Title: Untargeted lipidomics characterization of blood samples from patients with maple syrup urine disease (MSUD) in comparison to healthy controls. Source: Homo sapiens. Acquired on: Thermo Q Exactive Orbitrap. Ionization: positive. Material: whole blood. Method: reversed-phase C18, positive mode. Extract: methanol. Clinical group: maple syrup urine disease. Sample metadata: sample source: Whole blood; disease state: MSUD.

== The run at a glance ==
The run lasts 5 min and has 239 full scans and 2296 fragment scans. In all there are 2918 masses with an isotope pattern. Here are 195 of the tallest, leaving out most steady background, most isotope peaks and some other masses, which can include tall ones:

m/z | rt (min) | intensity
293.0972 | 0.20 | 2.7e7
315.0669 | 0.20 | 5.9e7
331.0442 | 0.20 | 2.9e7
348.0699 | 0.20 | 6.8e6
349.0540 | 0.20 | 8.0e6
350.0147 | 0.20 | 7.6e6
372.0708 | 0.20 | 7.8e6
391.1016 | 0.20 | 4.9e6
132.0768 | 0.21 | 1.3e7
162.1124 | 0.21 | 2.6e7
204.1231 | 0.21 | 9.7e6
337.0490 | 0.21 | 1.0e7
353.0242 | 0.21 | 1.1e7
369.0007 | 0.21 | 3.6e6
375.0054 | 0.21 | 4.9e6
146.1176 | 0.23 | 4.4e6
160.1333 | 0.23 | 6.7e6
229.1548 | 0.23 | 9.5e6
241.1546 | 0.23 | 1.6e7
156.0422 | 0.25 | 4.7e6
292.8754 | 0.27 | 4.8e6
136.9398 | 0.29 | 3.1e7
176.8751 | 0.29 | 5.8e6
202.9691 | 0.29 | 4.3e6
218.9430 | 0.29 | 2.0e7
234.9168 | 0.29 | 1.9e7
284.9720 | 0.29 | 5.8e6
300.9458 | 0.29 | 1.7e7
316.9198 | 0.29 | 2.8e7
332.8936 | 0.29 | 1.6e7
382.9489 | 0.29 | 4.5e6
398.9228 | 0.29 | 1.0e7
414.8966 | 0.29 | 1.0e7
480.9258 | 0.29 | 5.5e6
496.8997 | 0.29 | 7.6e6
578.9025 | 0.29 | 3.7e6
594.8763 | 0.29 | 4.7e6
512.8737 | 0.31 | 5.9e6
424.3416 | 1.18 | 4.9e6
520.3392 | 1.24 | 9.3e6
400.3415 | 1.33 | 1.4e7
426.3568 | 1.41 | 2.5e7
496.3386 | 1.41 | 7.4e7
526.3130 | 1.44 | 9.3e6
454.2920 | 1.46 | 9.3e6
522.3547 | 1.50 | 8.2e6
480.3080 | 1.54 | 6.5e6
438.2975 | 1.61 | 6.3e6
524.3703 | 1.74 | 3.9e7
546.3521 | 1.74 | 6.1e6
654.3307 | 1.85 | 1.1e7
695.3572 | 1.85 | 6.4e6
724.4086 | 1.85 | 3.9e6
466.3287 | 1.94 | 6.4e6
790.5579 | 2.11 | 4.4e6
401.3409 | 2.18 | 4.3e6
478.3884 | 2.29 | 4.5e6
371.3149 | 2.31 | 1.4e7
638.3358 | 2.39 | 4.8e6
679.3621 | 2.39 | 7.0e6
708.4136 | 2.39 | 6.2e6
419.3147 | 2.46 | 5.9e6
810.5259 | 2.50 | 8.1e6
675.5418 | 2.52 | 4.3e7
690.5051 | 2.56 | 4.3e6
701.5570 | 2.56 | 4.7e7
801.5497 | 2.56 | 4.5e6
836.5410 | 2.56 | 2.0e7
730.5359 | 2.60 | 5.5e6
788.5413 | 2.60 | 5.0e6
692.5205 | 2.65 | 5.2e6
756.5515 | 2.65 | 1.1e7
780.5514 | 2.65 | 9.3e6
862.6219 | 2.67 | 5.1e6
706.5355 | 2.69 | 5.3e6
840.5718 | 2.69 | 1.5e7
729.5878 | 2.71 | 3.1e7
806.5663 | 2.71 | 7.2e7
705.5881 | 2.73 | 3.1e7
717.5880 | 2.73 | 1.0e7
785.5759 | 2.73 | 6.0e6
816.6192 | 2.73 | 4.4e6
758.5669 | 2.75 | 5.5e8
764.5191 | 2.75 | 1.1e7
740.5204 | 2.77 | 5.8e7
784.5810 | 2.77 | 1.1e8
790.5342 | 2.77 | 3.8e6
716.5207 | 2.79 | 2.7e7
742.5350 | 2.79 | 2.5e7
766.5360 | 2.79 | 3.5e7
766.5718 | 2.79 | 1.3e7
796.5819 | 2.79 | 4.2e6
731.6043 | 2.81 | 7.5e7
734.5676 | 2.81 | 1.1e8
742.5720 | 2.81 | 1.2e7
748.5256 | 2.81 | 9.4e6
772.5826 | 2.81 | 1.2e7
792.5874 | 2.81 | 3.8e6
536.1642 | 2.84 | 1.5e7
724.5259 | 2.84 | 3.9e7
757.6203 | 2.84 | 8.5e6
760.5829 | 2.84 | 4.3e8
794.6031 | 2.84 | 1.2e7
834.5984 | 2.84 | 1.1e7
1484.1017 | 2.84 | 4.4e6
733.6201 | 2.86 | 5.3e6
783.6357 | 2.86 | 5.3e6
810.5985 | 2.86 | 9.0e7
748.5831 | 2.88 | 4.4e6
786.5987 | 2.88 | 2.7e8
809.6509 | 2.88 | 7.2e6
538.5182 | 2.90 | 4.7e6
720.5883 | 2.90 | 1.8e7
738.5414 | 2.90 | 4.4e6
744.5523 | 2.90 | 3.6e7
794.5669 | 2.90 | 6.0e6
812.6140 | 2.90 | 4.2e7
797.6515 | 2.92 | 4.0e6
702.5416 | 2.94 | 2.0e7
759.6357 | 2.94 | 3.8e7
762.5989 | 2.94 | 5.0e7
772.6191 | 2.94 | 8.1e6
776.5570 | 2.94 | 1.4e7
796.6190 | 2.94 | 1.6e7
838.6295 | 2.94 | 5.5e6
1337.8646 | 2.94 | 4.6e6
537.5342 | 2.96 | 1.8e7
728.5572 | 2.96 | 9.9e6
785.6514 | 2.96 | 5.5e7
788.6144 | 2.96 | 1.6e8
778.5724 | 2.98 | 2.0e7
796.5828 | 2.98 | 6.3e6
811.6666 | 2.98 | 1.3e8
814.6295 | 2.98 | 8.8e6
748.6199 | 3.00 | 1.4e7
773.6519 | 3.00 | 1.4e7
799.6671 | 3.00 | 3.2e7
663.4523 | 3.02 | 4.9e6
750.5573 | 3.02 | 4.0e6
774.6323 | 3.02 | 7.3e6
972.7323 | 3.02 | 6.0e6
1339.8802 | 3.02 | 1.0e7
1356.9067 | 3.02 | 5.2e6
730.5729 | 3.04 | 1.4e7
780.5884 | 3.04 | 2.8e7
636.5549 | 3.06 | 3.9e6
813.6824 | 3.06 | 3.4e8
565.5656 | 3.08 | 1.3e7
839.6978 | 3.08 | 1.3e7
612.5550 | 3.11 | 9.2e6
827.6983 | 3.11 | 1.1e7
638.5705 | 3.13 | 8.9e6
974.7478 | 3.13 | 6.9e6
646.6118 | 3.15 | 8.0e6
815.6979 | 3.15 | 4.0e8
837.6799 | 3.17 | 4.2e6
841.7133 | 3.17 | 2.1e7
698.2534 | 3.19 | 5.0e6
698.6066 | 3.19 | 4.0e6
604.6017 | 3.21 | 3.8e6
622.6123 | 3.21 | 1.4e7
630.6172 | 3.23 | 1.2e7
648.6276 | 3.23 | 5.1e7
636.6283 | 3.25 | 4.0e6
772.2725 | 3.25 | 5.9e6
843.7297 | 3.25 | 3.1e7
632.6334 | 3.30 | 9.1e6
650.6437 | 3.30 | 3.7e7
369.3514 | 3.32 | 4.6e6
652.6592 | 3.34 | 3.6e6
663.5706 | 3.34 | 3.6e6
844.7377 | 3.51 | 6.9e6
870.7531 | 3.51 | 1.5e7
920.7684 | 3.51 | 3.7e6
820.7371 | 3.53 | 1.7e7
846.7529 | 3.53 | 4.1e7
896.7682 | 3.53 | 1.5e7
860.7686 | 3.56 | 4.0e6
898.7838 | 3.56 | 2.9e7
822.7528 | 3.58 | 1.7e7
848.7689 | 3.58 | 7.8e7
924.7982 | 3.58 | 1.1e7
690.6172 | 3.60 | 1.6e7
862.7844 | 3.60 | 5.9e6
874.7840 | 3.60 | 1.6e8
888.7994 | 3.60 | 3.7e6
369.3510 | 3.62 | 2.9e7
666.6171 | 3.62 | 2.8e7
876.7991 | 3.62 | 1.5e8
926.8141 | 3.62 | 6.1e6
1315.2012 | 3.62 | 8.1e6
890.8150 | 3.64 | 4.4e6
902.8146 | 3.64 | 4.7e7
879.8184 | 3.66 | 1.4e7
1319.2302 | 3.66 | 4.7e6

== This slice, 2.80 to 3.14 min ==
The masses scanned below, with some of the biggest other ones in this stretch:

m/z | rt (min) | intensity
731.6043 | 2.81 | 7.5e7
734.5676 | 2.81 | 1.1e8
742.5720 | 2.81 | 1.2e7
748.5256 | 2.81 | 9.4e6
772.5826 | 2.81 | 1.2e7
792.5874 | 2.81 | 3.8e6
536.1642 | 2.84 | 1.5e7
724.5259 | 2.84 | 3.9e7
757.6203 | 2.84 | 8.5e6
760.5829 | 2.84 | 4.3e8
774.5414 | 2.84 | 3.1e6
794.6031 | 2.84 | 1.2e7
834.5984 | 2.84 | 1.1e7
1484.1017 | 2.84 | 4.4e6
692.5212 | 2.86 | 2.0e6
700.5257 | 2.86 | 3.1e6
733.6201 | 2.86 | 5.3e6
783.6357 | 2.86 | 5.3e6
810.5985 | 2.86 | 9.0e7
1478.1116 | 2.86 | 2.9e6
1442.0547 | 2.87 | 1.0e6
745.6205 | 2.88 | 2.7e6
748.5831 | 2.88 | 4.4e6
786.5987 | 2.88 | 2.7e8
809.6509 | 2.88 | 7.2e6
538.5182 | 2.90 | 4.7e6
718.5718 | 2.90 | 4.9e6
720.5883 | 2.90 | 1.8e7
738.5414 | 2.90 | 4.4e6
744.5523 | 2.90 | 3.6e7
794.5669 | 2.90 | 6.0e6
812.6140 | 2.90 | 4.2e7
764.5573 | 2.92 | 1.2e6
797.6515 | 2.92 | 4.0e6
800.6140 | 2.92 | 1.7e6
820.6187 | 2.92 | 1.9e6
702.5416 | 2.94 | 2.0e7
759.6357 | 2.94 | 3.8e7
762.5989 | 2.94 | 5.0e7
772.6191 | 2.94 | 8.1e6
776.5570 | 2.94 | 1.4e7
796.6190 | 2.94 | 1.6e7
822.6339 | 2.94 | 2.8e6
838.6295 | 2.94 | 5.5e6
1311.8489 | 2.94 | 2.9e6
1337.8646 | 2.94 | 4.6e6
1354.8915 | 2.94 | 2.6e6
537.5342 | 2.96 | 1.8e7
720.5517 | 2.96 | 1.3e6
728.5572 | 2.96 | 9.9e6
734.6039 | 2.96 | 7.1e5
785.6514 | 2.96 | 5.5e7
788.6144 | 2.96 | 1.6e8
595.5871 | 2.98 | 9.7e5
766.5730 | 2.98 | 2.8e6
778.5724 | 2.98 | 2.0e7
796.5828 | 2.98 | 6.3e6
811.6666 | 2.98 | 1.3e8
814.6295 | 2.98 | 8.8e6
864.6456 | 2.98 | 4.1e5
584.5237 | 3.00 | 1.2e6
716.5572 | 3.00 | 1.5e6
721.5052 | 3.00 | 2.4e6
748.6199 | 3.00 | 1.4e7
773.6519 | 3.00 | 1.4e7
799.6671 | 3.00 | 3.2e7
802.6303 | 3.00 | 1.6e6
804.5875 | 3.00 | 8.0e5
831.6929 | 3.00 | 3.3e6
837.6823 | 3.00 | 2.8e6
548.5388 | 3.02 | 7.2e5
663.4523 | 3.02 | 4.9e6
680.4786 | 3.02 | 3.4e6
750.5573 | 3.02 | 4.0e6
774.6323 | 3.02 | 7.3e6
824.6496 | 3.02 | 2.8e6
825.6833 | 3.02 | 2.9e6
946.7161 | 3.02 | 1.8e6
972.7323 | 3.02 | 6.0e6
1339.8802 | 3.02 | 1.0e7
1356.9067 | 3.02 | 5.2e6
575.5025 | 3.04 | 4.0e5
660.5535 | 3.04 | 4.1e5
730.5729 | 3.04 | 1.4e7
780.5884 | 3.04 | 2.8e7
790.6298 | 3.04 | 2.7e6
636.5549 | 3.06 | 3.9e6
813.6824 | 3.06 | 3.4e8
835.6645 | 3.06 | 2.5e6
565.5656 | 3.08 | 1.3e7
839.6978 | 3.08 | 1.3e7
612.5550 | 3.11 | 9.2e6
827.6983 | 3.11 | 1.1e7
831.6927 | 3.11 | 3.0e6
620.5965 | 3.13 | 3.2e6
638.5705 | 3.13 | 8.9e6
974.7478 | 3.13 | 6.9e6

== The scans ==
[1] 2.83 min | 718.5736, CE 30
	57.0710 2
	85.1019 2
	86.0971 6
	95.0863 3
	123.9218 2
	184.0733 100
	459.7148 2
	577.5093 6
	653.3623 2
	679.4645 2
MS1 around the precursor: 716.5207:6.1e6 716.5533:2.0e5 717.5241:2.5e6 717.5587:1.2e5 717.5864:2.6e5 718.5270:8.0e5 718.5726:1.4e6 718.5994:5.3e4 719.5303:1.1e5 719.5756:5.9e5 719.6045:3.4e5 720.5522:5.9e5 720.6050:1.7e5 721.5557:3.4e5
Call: [M+H]+ of PC O-32:1, C40H80NO7P (rule-based lipid annotation). Sum composition; the individual chains are not resolved.
Peak assignments: 184.0733 C5H15NO4P+; 86.0971 C5H12N+

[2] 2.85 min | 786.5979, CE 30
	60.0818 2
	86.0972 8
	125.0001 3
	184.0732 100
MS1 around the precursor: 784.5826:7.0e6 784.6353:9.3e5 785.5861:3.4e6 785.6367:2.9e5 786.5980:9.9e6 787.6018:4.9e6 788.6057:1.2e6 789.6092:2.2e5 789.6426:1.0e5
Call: The ion is C44H85NO8P+. (p = 1.00).
Peak assignments: 184.0732 C5H15NO4P+; 86.0972 C5H12N+

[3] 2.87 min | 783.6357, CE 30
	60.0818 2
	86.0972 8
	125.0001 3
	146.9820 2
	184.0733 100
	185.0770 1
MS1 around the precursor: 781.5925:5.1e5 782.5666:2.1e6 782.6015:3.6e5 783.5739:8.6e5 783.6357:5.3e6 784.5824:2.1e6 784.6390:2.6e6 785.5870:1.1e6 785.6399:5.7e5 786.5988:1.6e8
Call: SM 40:3;O2, C45H87N2O6P, [M+H]+; sphingomyelin by its class-specific fragments.
Peak assignments: 184.0733 C5H15NO4P+; 86.0972 C5H12N+

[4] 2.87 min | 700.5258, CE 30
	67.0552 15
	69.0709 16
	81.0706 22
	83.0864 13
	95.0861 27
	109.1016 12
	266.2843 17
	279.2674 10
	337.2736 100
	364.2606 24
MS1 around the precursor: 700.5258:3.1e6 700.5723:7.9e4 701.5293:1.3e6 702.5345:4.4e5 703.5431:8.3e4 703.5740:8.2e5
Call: The ion is C39H75NO7P+. (p = 1.00).
Peak assignments: 364.2606 C22H36O4+•; 337.2736 C21H37O3+; 266.2843 C18H36N+; 109.1016 C8H13+; 95.0861 C7H11+; 83.0864 C6H11+; 81.0706 C6H9+; 69.0709 C5H9+; 67.0552 C5H7+

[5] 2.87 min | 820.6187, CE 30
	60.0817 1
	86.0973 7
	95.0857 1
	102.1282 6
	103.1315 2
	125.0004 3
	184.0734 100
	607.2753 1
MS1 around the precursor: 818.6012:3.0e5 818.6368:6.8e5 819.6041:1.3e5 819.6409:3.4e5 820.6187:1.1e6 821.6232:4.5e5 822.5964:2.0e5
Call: Lipid: PC O-40:6 (C48H86NO7P, [M+H]+).
Peak assignments: 184.0734 C5H15NO4P+; 102.1282 C6H16N+; 86.0973 C5H12N+

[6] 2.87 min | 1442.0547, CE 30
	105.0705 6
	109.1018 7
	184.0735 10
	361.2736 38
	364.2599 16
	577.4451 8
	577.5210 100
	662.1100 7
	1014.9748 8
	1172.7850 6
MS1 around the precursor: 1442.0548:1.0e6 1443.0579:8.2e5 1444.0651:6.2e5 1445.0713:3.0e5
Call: No confident match or formula.

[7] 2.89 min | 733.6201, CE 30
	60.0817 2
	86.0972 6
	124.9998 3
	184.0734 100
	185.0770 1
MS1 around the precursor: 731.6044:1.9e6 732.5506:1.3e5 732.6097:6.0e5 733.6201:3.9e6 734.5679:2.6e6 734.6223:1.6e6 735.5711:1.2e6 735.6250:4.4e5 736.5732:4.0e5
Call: sphingomyelin; SM 36:0;O2; C41H85N2O6P; [M+H]+.
Peak assignments: 184.0734 C5H15NO4P+; 86.0972 C5H12N+

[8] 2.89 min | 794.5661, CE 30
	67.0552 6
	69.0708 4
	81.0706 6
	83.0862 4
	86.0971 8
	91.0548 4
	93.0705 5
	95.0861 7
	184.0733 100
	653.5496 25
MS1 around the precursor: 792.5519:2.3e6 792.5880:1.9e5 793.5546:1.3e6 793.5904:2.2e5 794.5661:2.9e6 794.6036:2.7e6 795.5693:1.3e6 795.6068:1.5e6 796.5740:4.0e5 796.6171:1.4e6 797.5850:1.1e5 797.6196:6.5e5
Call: The ion is C45H81NO8P+. (p = 0.95).
Peak assignments: 184.0733 C5H15NO4P+; 95.0861 C7H11+; 93.0705 C7H9+; 91.0548 C7H7+; 86.0971 C5H12N+; 83.0862 C6H11+; 81.0706 C6H9+; 69.0708 C5H9+; 67.0552 C5H7+

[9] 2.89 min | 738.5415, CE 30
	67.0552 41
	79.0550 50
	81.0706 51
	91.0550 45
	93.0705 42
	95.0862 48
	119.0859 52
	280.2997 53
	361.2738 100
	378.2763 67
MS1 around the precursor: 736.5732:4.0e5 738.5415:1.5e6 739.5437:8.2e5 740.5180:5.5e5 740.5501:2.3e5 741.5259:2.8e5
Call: The ion is C42H77NO7P+. (p = 1.00).
Peak assignments: 378.2763 C23H38O4+•; 361.2738 C23H37O3+; 280.2997 C19H38N+; 119.0859 C9H11+; 95.0862 C7H11+; 93.0705 C7H9+; 91.0550 C7H7+; 81.0706 C6H9+; 79.0550 C6H7+; 67.0552 C5H7+

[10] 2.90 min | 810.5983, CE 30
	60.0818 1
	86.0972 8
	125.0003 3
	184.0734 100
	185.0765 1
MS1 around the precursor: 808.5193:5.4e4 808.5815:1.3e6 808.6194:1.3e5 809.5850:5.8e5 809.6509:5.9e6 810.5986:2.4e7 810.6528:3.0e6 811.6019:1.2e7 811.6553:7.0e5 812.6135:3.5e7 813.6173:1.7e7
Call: Fragments are those of a phosphatidylcholine. Mass fits PC 38:4, C46H84NO8P, as [M+H]+.
Peak assignments: 184.0734 C5H15NO4P+; 86.0972 C5H12N+

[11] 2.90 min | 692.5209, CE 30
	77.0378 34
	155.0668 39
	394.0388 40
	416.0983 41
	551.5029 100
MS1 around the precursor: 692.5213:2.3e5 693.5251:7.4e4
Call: PE 32:0, C37H74NO8P, [M+H]+; phosphatidylethanolamine by its class-specific fragments.
Peak assignments: 551.5029 C35H67O4+

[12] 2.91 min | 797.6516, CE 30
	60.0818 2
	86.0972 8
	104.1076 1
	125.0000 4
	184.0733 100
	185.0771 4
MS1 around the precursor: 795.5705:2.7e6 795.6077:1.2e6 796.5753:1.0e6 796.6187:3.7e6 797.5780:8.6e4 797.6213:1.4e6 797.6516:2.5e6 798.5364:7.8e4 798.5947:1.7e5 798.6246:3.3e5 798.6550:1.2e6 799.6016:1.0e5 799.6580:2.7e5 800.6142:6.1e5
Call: The ion is C46H90N2O6P+. (p = 0.98).
Peak assignments: 184.0733 C5H15NO4P+; 86.0972 C5H12N+

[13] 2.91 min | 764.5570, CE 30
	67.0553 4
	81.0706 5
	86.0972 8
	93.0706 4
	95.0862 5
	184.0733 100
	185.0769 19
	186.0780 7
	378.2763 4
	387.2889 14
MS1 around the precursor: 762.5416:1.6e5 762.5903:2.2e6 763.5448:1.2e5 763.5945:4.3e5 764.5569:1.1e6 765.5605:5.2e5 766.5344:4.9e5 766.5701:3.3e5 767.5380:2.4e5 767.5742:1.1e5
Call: Level 3: PC O-36:6 | C44H78NO7P | [M+H]+.
Peak assignments: 184.0733 C5H15NO4P+; 95.0862 C7H11+; 86.0972 C5H12N+; 81.0706 C6H9+; 67.0553 C5H7+

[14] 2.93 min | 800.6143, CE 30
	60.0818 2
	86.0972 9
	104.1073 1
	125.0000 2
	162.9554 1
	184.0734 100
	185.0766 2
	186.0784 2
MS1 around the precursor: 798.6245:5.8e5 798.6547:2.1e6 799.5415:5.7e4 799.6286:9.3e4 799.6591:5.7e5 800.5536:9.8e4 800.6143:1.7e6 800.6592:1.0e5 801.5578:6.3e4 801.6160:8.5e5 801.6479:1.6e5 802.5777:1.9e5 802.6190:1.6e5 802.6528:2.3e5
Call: The ion is C45H87NO8P+. (p = 1.00).
Peak assignments: 184.0734 C5H15NO4P+; 86.0972 C5H12N+

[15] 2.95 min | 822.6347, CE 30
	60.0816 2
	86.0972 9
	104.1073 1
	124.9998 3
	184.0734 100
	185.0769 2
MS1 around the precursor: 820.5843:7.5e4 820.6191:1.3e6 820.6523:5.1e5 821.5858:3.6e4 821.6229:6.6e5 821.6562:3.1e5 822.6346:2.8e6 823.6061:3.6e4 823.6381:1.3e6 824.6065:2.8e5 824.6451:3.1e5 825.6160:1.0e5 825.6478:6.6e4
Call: ether phosphatidylcholine; PC O-40:5; C48H88NO7P; [M+H]+.
Peak assignments: 184.0734 C5H15NO4P+; 86.0972 C5H12N+

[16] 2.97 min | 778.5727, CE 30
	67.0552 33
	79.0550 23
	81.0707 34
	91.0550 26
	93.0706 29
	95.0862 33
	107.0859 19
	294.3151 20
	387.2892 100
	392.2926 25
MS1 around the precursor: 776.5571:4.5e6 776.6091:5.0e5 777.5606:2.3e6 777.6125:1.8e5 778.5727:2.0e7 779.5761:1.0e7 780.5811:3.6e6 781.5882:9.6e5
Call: C45H81NO7P+; most likely C45H80NO7P as [M+H]+. No structure assigned. (p = 0.98). Likely class: Glycerophospholipids.
Peak assignments: 392.2926 C20H43NO4P+; 387.2892 C25H39O3+; 107.0859 C8H11+; 95.0862 C7H11+; 93.0706 C7H9+; 91.0550 C7H7+; 81.0707 C6H9+; 79.0550 C6H7+; 67.0552 C5H7+

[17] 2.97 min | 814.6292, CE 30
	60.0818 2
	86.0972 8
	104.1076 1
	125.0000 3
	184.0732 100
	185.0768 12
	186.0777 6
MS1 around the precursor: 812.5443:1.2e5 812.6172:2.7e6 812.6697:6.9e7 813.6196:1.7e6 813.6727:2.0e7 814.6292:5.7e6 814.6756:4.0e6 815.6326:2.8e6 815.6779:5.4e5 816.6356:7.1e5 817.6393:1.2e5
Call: Lipid: PC 38:2 (C46H88NO8P, [M+H]+). Only the total of carbons and double bonds is known.
Peak assignments: 186.0777 C8H12NO4+; 184.0732 C5H15NO4P+; 86.0972 C5H12N+

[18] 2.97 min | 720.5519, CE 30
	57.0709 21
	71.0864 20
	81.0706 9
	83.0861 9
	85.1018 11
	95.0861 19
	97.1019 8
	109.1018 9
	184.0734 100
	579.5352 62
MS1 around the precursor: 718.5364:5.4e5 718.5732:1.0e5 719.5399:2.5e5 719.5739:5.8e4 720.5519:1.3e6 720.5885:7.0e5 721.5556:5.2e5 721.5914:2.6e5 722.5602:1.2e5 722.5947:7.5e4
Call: The ion is C39H79NO8P+. (p = 1.00).
Peak assignments: 579.5352 C37H71O4+; 184.0734 C5H15NO4P+; 109.1018 C8H13+; 97.1019 C7H13+; 95.0861 C7H11+; 85.1018 C6H13+; 83.0861 C6H11+; 81.0706 C6H9+; 71.0864 C5H11+; 57.0709 C4H9+

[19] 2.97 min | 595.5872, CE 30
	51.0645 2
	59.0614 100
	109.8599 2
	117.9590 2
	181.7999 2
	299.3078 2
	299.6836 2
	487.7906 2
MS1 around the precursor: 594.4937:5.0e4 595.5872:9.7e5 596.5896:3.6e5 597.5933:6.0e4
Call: Formula candidates: C36H75N4O2+, score 0.18.

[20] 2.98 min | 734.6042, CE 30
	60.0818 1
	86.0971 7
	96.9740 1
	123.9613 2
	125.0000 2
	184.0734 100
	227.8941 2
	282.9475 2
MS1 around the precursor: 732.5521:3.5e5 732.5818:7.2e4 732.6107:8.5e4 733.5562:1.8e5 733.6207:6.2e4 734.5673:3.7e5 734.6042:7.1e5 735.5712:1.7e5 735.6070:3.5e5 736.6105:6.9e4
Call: Level 3: PC O-33:0 | C41H84NO7P | [M+H]+.
Peak assignments: 184.0734 C5H15NO4P+; 86.0971 C5H12N+

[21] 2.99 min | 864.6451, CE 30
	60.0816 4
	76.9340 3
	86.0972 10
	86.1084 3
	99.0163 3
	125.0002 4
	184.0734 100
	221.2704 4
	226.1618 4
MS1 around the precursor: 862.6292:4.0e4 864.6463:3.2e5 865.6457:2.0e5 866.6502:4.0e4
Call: PC 42:5, C50H90NO8P, [M+H]+; phosphatidylcholine by its class-specific fragments.
Peak assignments: 184.0734 C5H15NO4P+; 125.0002 C2H6O4P+; 86.0972 C5H12N+

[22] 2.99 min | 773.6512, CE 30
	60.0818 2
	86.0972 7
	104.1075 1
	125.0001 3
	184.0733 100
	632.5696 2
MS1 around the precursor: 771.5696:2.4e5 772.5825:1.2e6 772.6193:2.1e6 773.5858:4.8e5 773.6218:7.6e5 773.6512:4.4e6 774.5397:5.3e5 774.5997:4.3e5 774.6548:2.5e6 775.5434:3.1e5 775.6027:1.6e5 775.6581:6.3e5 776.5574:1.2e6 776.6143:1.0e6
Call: sphingomyelin; SM 39:1;O2; C44H89N2O6P; [M+H]+.
Peak assignments: 184.0733 C5H15NO4P+; 86.0972 C5H12N+

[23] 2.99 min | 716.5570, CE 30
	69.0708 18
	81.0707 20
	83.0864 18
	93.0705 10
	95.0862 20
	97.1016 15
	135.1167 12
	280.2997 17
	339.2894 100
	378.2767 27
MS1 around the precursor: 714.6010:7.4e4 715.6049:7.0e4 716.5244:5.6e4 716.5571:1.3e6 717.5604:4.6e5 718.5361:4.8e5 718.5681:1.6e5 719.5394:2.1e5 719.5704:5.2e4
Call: The ion is C40H79NO7P+. (p = 1.00).
Peak assignments: 378.2767 C19H41NO4P+; 339.2894 C21H39O3+; 280.2997 C19H38N+; 135.1167 C10H15+; 97.1016 C7H13+; 95.0862 C7H11+; 93.0705 C7H9+; 83.0864 C6H11+; 81.0707 C6H9+; 69.0708 C5H9+

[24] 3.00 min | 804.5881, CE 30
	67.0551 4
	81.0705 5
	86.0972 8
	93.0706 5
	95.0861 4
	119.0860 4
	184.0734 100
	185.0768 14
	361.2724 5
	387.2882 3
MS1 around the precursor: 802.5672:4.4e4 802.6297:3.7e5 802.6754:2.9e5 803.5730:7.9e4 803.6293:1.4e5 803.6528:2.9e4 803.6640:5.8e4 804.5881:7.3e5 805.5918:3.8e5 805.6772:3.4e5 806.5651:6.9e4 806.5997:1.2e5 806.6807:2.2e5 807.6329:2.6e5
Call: Best ion formula, uncertain: C47H83NO7P+. (p = 0.58).
Peak assignments: 184.0734 C5H15NO4P+; 93.0706 C7H9+; 86.0972 C5H12N+; 81.0705 C6H9+

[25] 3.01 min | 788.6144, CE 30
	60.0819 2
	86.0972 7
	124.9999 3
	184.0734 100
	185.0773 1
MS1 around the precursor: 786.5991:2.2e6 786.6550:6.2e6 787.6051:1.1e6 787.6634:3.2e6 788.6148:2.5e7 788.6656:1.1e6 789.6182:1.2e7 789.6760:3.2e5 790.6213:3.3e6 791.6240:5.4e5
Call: PC 36:1, C44H86NO8P, [M+H]+; phosphatidylcholine by its class-specific fragments.
Peak assignments: 184.0734 C5H15NO4P+; 86.0972 C5H12N+

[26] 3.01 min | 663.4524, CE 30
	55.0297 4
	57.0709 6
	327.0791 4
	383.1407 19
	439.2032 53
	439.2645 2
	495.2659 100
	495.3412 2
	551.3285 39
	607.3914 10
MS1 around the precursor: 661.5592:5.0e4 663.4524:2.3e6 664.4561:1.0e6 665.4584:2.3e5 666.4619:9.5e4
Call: Putatively Tris(2,4-di-tert-butylphenyl)phosphate (C42H63O4P, [M+H]+): CC(C)(C)c1ccc(OP(=O)(Oc2ccc(C(C)(C)C)cc2C(C)(C)C)Oc2ccc(C(C)(C)C)cc2C(C)(C)C)c(C(C)(C)C)c1.
Peak assignments: 607.3914 C38H56O4P+; 551.3285 C34H48O4P+; 495.2659 C30H40O4P+; 439.2032 C26H32O4P+; 383.1407 C22H24O4P+

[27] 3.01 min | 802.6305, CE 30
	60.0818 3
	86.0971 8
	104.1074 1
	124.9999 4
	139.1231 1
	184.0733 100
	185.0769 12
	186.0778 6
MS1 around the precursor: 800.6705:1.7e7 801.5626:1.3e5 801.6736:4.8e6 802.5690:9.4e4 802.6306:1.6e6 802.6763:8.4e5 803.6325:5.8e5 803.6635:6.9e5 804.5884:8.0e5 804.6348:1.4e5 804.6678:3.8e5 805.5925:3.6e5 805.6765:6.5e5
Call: PC 37:1, C45H88NO8P, [M+H]+; phosphatidylcholine by its class-specific fragments.
Peak assignments: 184.0733 C5H15NO4P+; 86.0971 C5H12N+

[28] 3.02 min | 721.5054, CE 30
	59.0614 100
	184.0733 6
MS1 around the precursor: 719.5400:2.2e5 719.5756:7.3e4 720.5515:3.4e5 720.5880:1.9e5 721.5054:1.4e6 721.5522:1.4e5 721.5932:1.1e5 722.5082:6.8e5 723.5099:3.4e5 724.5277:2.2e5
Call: Best ion formula, uncertain: C44H70N2O4P+. Another ion of the same compound would help confirm this. (p = 0.83).
Peak assignments: 184.0733 C5H15NO4P+; 59.0614 C2H7N2+

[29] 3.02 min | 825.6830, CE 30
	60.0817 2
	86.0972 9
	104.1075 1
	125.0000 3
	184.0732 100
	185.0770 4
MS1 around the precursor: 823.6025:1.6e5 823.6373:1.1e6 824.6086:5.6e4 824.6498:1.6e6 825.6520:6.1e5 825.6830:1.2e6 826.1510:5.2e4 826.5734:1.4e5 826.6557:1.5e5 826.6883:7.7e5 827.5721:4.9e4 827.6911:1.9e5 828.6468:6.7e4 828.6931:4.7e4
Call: The ion is C48H94N2O6P+. (p = 0.99).
Peak assignments: 184.0732 C5H15NO4P+; 86.0972 C5H12N+

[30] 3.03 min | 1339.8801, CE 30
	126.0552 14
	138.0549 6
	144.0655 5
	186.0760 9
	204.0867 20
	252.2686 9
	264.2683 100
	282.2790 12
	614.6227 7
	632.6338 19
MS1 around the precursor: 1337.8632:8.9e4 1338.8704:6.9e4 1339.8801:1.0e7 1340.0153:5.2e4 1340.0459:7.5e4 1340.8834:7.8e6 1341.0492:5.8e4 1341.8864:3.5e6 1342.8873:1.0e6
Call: C68H127N2O23+; most likely C68H126N2O23 as [M+H]+. No structure assigned. (p = 0.96).
Possible structures for C68H126N2O23 [M+H]+ (probability): Gb4Cer d18:1/24:0, CCCCCCCCCCCCCC=CC(O)C(COC1OC(CO)C(OC2OC(CO)C(OC3OC(CO)C(O)C(OC4OC(CO)C(O)C(O)C4NC(C)=O)C3O)C(O)C2O)C(O)C1O)NC(=O)CCCCCCCCCCCCCCCCCCCCCCC: 9%; GA1 d18:1/24:0, CCCCCCCCCCCCCC=CC(O)C(COC1OC(CO)C(OC2OC(CO)C(OC3OC(CO)C(O)C(OC4OC(CO)C(O)C(O)C4O)C3NC(C)=O)C(O)C2O)C(O)C1O)NC(=O)CCCCCCCCCCCCCCCCCCCCCCC: 3%; something else: 88%
Peak assignments: 282.2790 C18H36NO+; 264.2683 C18H34N+; 252.2686 C17H34N+; 204.0867 C8H14NO5+; 186.0760 C8H12NO4+; 144.0655 C6H10NO3+; 138.0549 C7H8NO2+; 126.0552 C6H8NO2+

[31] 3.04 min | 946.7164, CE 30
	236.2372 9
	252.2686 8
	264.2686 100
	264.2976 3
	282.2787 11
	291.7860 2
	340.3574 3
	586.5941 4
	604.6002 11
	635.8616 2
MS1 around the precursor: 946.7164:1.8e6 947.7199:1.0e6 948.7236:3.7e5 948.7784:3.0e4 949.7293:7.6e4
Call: C52H100NO13+; most likely C52H99NO13 as [M+H]+. No structure assigned. (p = 0.98).
Peak assignments: 264.2686 C18H34N+; 252.2686 C17H34N+; 236.2372 C16H30N+

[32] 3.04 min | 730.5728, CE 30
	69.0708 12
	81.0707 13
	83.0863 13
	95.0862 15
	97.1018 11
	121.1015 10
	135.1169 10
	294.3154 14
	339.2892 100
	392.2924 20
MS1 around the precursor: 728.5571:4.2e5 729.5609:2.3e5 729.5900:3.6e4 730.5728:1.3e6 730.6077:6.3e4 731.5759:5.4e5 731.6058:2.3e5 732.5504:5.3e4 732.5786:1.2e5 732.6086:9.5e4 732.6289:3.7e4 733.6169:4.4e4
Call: The ion is C41H81NO7P+. (p = 1.00).
Peak assignments: 392.2924 C20H43NO4P+; 339.2892 C21H39O3+; 294.3154 C20H40N+; 135.1169 C10H15+; 121.1015 C9H13+; 97.1018 C7H13+; 95.0862 C7H11+; 83.0863 C6H11+; 81.0707 C6H9+; 69.0708 C5H9+

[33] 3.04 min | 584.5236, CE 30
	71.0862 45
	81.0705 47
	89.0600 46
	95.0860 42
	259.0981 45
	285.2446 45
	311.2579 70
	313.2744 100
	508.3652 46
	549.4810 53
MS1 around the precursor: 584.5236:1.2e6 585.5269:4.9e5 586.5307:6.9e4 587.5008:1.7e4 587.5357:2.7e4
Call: C35H70NO5+; most likely C35H66O5 as [M+NH4]+. No structure assigned. (p = 1.00).
Peak assignments: 313.2744 C19H37O3+; 311.2579 C19H35O3+; 285.2446 C17H33O3+; 95.0860 C7H11+; 81.0705 C6H9+; 71.0862 C5H11+

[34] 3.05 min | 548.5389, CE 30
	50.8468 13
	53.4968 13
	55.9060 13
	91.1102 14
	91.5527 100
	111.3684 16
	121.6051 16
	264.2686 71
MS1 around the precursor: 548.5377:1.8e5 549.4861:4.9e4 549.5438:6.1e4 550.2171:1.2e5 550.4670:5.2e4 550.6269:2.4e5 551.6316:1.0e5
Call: Best ion formula, uncertain: C36H70NO2+. Some main peaks are unassigned, so the spectrum may be mixed.

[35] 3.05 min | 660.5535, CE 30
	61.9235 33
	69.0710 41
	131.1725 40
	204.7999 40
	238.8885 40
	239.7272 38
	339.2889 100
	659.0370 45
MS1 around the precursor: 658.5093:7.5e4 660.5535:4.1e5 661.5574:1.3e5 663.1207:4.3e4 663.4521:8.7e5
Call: The ion is C39H75NNaO5+. Another ion of the same compound would help confirm this. Some main peaks are unassigned, so the spectrum may be mixed.

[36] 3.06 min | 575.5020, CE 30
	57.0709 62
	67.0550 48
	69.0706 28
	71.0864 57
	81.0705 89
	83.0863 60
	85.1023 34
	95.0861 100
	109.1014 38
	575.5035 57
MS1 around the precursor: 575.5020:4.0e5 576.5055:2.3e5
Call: The ion is C37H67O4+. (p = 0.99).
Peak assignments: 575.5035 precursor; 109.1014 C8H13+; 95.0861 C7H11+; 85.1023 C6H13+; 83.0863 C6H11+; 81.0705 C6H9+; 71.0864 C5H11+; 69.0706 C5H9+; 67.0550 C5H7+; 57.0709 C4H9+

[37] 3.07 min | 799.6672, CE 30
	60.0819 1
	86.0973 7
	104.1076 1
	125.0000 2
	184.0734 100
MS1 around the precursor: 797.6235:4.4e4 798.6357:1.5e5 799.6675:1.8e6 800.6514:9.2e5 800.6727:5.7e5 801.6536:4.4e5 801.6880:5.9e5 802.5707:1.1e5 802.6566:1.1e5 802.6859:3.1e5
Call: Fragments are those of a sphingomyelin. Mass fits SM 41:2;O2, C46H91N2O6P, as [M+H]+. Sum composition; the individual chains are not resolved.
Peak assignments: 184.0734 C5H15NO4P+; 86.0973 C5H12N+

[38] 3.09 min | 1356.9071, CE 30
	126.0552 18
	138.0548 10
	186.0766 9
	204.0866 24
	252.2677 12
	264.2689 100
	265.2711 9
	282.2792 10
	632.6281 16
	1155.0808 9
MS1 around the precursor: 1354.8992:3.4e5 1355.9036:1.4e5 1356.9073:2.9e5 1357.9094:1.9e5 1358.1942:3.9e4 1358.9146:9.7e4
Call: Comes out with scan 30, and together they fit one molecule, C68H126N2O23, as [M+H]+ there and [M+NH4]+ here. Tentatively CCCCCCCCCCCCCC=CC(O)C(COC1OC(CO)C(OC2OC(CO)C(O)C(OC3OC(CO)C(OC4OC(CO)C(O)C(O)C4O)C(O)C3NC(C)=O)C2O)C(O)C1O)NC(=O)CCCCCCCCCCCCCCCCCCCCCCC or a related isomer (C68H126N2O23, [M+NH4]+). (p = 0.51).
Peak assignments: 282.2792 C18H36NO+; 264.2689 C18H34N+; 204.0866 C8H14NO5+; 186.0766 C8H12NO4+; 138.0548 C7H8NO2+; 126.0552 C6H8NO2+

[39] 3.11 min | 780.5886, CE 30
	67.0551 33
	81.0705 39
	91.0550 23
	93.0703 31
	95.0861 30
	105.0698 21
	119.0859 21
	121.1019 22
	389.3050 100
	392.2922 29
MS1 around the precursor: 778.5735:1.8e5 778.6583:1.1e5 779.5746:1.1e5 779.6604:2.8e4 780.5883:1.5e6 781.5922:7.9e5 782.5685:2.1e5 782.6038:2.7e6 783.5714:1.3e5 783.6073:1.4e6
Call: The ion is C45H83NO7P+. (p = 1.00).
Peak assignments: 392.2922 C20H43NO4P+; 389.3050 C25H41O3+; 121.1019 C9H13+; 119.0859 C9H11+; 105.0698 C8H9+; 95.0861 C7H11+; 93.0703 C7H9+; 91.0550 C7H7+; 81.0705 C6H9+; 67.0551 C5H7+

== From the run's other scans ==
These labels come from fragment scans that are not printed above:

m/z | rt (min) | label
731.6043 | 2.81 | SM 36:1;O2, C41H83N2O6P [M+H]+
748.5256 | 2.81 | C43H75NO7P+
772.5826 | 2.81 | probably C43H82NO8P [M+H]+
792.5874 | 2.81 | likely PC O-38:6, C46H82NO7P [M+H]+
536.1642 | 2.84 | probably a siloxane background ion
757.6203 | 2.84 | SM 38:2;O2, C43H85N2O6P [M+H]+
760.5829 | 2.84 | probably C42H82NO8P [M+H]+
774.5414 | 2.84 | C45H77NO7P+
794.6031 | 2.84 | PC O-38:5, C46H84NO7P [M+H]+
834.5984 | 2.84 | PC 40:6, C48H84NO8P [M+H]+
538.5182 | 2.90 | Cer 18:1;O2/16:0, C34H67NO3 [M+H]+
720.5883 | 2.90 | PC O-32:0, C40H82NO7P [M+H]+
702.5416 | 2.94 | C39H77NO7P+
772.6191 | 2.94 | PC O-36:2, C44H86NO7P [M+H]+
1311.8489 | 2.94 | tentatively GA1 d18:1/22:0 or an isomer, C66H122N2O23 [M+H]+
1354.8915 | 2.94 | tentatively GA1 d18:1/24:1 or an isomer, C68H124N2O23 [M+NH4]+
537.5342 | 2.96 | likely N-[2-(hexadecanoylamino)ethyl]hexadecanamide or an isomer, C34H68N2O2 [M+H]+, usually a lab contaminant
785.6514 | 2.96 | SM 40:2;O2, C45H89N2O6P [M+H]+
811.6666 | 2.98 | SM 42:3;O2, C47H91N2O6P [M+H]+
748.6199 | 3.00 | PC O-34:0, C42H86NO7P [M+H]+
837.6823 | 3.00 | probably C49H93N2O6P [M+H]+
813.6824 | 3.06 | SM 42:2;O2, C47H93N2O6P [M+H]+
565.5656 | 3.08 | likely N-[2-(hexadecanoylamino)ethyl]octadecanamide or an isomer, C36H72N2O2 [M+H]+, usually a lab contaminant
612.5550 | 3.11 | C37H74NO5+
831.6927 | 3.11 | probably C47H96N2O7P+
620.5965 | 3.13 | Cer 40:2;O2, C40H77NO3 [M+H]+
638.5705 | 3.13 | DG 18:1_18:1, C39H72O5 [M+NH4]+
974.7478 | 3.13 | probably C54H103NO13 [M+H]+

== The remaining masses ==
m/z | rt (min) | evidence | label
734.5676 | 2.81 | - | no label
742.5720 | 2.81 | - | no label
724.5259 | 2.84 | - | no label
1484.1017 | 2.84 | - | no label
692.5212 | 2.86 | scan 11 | PE 32:0, C37H74NO8P [M+H]+
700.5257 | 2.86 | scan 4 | C39H75NO7P+
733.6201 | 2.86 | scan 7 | SM 36:0;O2, C41H85N2O6P [M+H]+
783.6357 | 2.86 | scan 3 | SM 40:3;O2, C45H87N2O6P [M+H]+
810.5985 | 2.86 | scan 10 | PC 38:4, C46H84NO8P [M+H]+
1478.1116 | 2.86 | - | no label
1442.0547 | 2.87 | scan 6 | no label
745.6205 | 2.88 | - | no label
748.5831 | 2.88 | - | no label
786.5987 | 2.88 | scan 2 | C44H85NO8P+
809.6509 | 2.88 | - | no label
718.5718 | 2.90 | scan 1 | PC O-32:1, C40H80NO7P [M+H]+
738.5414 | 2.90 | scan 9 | C42H77NO7P+
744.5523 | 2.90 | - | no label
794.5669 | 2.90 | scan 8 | C45H81NO8P+
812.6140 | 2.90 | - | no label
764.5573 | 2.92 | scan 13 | PC O-36:6, C44H78NO7P [M+H]+
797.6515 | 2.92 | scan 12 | C46H90N2O6P+
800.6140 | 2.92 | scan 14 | C45H87NO8P+
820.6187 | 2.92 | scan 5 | PC O-40:6, C48H86NO7P [M+H]+
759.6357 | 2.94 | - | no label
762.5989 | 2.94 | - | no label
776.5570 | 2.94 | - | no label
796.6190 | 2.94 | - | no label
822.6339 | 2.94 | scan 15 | PC O-40:5, C48H88NO7P [M+H]+
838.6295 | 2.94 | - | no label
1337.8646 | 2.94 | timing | probably [M+H]+ of the molecule that gives 1354.8915 (tentatively GA1 d18:1/24:1 or an isomer)
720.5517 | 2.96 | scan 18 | C39H79NO8P+
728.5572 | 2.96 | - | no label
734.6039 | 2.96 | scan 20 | PC O-33:0, C41H84NO7P [M+H]+
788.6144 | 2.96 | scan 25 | PC 36:1, C44H86NO8P [M+H]+
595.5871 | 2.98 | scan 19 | no label
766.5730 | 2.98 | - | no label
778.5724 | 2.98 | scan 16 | probably C45H80NO7P [M+H]+
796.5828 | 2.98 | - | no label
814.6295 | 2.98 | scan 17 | PC 38:2, C46H88NO8P [M+H]+
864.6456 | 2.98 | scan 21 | PC 42:5, C50H90NO8P [M+H]+
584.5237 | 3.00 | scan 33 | probably C35H66O5 [M+NH4]+
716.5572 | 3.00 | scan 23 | C40H79NO7P+
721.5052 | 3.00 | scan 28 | tentatively C44H70N2O4P+
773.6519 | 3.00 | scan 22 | SM 39:1;O2, C44H89N2O6P [M+H]+
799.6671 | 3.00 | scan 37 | SM 41:2;O2, C46H91N2O6P [M+H]+
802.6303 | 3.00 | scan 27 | PC 37:1, C45H88NO8P [M+H]+
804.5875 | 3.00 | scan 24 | tentatively C47H83NO7P+
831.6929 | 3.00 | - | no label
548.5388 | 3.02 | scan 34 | tentatively C36H70NO2+ (the spectrum may be mixed)
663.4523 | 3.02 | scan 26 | putatively Tris(2,4-di-tert-butylphenyl)phosphate, C42H63O4P [M+H]+, usually a lab contaminant
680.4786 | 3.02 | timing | probably [M+NH4]+ of the molecule that gives 663.4523 (putatively Tris(2,4-di-tert-butylphenyl)phosphate), usually a lab contaminant
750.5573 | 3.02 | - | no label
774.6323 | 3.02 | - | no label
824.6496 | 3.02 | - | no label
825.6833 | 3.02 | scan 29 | C48H94N2O6P+
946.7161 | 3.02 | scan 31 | probably C52H99NO13 [M+H]+
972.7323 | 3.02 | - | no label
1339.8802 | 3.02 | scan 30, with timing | probably [M+H]+ of the molecule that gives 1356.9067 (C68H126N2O23)
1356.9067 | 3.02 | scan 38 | tentatively CCCCCCCCCCCCCC=CC(O)C(COC1OC(CO)C(OC2OC(CO)C(O)C(OC3OC(CO)C(OC4OC(CO)C(O)C(O)C4O)C(O)C3NC(C)=O)C2O)C(O)C1O)NC(=O)CCCCCCCCCCCCCCCCCCCCCCC or an isomer, C68H126N2O23 [M+NH4]+
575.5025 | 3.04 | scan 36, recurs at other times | C37H67O4+ (perhaps background, or a peak's tail)
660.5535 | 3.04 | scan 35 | probably C39H75NNaO5+ (the spectrum may be mixed)
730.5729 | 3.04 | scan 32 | C41H81NO7P+
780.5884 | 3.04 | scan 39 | C45H83NO7P+
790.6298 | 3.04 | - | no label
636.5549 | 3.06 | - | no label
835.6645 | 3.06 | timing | probably [M+Na]+ of the molecule that gives 813.6824 (SM 42:2;O2)
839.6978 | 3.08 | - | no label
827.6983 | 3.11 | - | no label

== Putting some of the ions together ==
- At 2.94 min, 2 masses probably come from one molecule, tentatively GA1 d18:1/24:1 or an isomer (C68H124N2O23): 1354.8915 [M+NH4]+ and 1337.8646 [M+H]+.
- At 3.02 min, 2 masses probably come from one molecule, putatively Tris(2,4-di-tert-butylphenyl)phosphate (C42H63O4P), usually a lab contaminant: 663.4523 [M+H]+ and 680.4786 [M+NH4]+.
- At 3.02 min, 2 masses probably come from one molecule, tentatively CCCCCCCCCCCCCC=CC(O)C(COC1OC(CO)C(OC2OC(CO)C(O)C(OC3OC(CO)C(OC4OC(CO)C(O)C(O)C4O)C(O)C3NC(C)=O)C2O)C(O)C1O)NC(=O)CCCCCCCCCCCCCCCCCCCCCCC or an isomer (C68H126N2O23): 1356.9067 [M+NH4]+ and 1339.8802 [M+H]+.
- At 3.06 min, 2 masses probably come from one molecule, SM 42:2;O2 (C47H93N2O6P): 813.6824 [M+H]+ and 835.6645 [M+Na]+.